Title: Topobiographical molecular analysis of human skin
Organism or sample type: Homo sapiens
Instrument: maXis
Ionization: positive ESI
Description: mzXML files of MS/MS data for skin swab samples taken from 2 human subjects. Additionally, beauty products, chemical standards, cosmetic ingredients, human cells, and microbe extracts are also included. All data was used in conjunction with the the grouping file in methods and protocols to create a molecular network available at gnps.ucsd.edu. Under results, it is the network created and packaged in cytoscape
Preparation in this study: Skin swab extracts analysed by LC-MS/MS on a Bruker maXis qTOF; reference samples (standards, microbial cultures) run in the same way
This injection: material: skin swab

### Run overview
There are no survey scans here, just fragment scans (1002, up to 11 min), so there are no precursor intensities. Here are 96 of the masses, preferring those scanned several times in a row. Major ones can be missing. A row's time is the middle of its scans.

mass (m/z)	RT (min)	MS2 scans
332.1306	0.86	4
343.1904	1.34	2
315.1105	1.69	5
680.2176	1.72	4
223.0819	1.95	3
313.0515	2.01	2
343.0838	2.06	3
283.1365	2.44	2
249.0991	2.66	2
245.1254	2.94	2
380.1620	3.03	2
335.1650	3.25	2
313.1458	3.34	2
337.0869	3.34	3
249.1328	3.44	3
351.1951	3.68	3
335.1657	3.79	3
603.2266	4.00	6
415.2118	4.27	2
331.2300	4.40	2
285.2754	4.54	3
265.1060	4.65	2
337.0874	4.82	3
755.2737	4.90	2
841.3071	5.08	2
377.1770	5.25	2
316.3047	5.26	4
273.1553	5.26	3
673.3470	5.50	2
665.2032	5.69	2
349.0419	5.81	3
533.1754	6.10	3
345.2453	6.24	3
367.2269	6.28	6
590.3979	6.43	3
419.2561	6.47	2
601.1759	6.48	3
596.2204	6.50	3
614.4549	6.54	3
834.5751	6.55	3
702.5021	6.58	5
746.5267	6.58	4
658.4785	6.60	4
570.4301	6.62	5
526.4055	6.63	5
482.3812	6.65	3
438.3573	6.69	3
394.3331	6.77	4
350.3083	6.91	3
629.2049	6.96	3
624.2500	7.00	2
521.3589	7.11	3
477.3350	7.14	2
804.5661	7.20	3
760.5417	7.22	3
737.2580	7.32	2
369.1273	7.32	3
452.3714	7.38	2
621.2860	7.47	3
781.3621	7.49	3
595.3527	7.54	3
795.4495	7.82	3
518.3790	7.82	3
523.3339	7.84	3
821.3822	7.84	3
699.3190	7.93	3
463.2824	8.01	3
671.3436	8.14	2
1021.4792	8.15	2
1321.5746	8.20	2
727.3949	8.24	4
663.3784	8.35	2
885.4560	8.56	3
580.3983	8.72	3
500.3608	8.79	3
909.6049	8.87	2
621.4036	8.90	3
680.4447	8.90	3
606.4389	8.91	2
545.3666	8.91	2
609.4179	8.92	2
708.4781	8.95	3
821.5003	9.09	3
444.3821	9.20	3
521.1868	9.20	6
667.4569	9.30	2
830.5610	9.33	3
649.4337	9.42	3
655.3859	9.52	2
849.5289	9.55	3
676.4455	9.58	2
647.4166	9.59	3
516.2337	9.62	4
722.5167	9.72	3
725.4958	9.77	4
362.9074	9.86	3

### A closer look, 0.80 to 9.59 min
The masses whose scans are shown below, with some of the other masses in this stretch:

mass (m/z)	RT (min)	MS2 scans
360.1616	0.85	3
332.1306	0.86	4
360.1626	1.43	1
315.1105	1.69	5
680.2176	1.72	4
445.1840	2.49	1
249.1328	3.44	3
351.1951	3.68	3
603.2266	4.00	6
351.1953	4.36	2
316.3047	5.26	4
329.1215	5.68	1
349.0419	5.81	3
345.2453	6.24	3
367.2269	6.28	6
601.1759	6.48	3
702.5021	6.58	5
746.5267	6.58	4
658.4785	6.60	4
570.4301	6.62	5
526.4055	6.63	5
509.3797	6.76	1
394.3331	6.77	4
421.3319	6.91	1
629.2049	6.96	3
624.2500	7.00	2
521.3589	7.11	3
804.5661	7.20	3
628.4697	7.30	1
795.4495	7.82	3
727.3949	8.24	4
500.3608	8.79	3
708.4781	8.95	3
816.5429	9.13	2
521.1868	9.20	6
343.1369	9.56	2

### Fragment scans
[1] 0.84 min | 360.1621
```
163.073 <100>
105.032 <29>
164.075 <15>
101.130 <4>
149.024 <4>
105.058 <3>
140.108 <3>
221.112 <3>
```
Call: Tentative composition C16H26NO8+. A better scan would help confirm this.
Assigned peaks:
105.032 C7H5O+
163.073 C10H11O2+

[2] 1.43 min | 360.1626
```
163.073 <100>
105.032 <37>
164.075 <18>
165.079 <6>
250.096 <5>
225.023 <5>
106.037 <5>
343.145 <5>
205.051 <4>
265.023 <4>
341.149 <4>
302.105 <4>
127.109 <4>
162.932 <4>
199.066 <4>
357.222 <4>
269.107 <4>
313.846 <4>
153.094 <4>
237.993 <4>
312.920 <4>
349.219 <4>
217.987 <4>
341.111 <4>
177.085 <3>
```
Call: Ion C16H26NO8+, likely [M+NH4]+ of C16H22O8; structure open. A better scan would help confirm this.
Assigned peaks:
105.032 C7H5O+
163.073 C10H11O2+

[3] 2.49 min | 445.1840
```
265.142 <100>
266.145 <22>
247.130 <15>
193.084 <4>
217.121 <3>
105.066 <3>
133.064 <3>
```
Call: Tentative composition C22H30NaO8+. A better scan would help confirm this.

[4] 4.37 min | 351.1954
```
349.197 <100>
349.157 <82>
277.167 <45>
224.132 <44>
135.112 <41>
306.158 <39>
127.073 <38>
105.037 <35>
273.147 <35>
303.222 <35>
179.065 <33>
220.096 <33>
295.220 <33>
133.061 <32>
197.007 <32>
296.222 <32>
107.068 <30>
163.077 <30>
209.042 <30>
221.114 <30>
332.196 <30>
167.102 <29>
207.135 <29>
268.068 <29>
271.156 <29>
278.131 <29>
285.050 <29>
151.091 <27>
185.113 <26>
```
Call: Tentative composition C21H28NaO3+. This ion alone may not settle the call.

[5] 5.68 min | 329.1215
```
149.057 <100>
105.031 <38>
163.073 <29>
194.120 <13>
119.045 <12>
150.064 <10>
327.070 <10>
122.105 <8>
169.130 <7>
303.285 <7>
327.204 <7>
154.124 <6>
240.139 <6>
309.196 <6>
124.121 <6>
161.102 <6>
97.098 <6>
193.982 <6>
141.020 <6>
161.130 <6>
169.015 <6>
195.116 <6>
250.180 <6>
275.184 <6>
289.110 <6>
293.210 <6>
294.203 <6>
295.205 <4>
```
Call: Tentative composition C16H17N4O4+.
Assigned peaks:
119.045 C3H7N2O3+
150.064 C7H8N3O+

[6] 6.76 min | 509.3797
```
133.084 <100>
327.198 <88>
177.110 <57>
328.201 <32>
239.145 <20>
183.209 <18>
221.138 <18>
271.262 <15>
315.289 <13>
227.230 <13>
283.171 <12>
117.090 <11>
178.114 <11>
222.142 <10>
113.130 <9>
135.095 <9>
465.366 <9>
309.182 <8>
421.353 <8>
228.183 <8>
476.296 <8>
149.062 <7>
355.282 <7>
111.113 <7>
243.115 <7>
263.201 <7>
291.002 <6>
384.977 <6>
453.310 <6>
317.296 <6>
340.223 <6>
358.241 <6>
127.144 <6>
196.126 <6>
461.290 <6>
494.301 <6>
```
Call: Tentative composition C30H53O6+. A better scan would help confirm this.
Assigned peaks:
117.090 C6H13O2+
183.209 C13H27+
239.145 C10H23O6+
263.201 C17H27O2+
271.262 C17H35O2+
315.289 C19H39O3+
355.282 C21H39O4+
421.353 C23H49O6+ loss of C7H4

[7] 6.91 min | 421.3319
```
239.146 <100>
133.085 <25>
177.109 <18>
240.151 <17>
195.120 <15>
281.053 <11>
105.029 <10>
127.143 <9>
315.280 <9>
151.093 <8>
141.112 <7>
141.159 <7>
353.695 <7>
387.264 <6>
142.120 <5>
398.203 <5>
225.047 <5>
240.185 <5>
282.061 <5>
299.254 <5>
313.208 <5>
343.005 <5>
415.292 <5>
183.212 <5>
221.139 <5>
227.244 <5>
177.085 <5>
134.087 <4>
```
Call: Tentative composition C26H45O4+. A better scan would help confirm this. Much of the strong signal is not assigned to this ion.

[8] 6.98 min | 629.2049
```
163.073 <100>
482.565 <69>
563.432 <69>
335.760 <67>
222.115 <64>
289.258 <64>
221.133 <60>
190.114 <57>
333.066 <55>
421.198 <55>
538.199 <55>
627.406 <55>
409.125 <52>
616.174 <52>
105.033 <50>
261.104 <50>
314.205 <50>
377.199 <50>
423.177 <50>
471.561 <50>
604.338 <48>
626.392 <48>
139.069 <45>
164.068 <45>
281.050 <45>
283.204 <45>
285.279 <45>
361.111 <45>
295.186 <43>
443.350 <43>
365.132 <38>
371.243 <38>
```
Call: Tentative composition C26H38NaO16+. This ion alone may not settle the call.

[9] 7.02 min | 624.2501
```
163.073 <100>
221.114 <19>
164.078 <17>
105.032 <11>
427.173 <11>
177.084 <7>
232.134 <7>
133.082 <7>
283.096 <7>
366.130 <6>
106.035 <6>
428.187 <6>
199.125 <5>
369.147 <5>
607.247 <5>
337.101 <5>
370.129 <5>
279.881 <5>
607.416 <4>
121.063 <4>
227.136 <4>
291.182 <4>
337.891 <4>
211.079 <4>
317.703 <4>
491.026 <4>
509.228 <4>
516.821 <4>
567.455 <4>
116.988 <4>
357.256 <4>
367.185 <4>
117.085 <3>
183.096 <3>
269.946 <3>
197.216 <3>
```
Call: Tentative composition C26H42NO16+. A better scan would help confirm this.
Assigned peaks:
105.032 C7H5O+
121.063 C8H9O+
163.073 C10H11O2+
221.114 C13H17O3+
232.134 C14H18NO2+
283.096 C17H15O4+
337.101 C20H17O5+
370.129 C13H24NO11+
427.173 C24H27O7+
428.187 C20H30NO9+

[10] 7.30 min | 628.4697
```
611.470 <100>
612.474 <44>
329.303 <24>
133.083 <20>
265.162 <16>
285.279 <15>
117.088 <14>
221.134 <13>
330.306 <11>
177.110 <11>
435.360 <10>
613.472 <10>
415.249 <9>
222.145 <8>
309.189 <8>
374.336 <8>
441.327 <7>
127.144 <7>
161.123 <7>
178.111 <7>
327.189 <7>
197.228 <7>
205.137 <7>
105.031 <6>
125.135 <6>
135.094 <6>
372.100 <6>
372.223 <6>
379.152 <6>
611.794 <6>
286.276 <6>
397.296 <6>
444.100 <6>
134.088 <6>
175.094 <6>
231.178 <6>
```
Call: Tentative composition C34H66N3O5S+.
Assigned peaks:
135.094 C5H15N2S+
197.228 C14H29+
205.137 C9H21N2OS+
231.178 C13H27OS+
265.162 C16H25OS+
285.279 C18H37O2+
309.189 C18H29O2S+
329.303 C20H41O3+
397.296 C23H41O5+
415.249 C22H39O5S+
441.327 C24H45N2O5+
Possible structures for C34H65N3O5S [M+H]+ (probability):
Squalamine, CC(C)C(CCC(C)C1CCC2C3C(O)CC4CC(NCCCNCCCCN)CCC4(C)C3CCC12C)OS(=O)(=O)O 35%
none of these 65%

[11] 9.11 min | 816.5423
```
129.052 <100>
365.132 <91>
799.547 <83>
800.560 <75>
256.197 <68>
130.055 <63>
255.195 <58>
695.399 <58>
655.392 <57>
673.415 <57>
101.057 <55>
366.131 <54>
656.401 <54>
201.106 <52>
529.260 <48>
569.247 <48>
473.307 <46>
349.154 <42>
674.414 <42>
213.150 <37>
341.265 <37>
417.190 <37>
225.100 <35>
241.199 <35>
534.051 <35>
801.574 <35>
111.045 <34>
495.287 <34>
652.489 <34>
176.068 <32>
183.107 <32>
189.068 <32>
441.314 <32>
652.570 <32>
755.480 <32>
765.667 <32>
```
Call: Tentative composition C43H78NO13+. A better scan would help confirm this.
Assigned peaks:
111.045 C6H7O2+
176.068 C10H10NO2+
189.068 C15H9+
255.195 C15H27O3+
341.265 C20H37O4+
349.154 C26H21O+
366.131 C21H20NO5+
473.307 C25H45O8+
495.287 C27H43O8+
529.260 C26H41O11+
656.401 C34H58NO11+
673.415 C35H61O12+
674.414 C34H60NO12+

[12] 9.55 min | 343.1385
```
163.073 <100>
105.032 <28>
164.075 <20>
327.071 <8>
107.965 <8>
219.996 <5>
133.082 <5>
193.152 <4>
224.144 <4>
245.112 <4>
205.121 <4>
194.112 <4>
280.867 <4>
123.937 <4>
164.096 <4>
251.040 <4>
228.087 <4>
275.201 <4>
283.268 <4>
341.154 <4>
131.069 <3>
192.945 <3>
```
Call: Tentative composition C16H23O8+. This ion alone may not settle the call.
Assigned peaks:
105.032 C7H5O+
163.073 C10H11O2+
205.121 C13H17O2+

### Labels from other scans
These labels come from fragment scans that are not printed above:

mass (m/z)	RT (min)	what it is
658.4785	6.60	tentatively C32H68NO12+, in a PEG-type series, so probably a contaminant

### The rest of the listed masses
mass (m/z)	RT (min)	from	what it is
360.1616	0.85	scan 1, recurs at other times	tentatively C16H26NO8+ (perhaps background, or a peak's tail)
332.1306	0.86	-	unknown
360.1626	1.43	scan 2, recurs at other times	probably C16H22O8 [M+NH4]+ (perhaps background, or a peak's tail)
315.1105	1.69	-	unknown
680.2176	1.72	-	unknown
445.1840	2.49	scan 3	tentatively C22H30NaO8+
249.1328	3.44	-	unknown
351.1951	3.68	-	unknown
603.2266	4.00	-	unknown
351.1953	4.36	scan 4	tentatively C21H28NaO3+
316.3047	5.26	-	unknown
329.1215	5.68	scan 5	tentatively C16H17N4O4+
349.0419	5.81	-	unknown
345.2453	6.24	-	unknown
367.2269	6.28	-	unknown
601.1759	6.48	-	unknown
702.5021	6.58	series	likely an ethoxylated polymer, in a series with steps of C2H4O
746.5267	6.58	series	likely an ethoxylated polymer, in a series with steps of C2H4O
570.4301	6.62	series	likely an ethoxylated polymer, in a series with steps of C2H4O
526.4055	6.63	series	likely an ethoxylated polymer, in a series with steps of C2H4O
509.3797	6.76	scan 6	tentatively C30H53O6+, in a PEG-type series, so probably a contaminant
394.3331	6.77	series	likely an ethoxylated polymer, in a series with steps of C2H4O
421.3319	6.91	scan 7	tentatively C26H45O4+ (the spectrum may be mixed), in a PEG-type series, so probably a contaminant
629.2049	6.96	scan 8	tentatively C26H38NaO16+
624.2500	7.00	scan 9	tentatively C26H42NO16+
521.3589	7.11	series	likely an ethoxylated polymer, in a series with steps of C2H4O
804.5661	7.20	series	likely an ethoxylated polymer, in a series with steps of C2H4O
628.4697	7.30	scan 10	tentatively C34H66N3O5S+
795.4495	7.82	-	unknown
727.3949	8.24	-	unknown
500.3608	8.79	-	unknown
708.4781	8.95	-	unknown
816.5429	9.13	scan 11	tentatively C43H78NO13+
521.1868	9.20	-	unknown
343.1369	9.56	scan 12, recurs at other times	tentatively C16H23O8+ (perhaps background, or a peak's tail)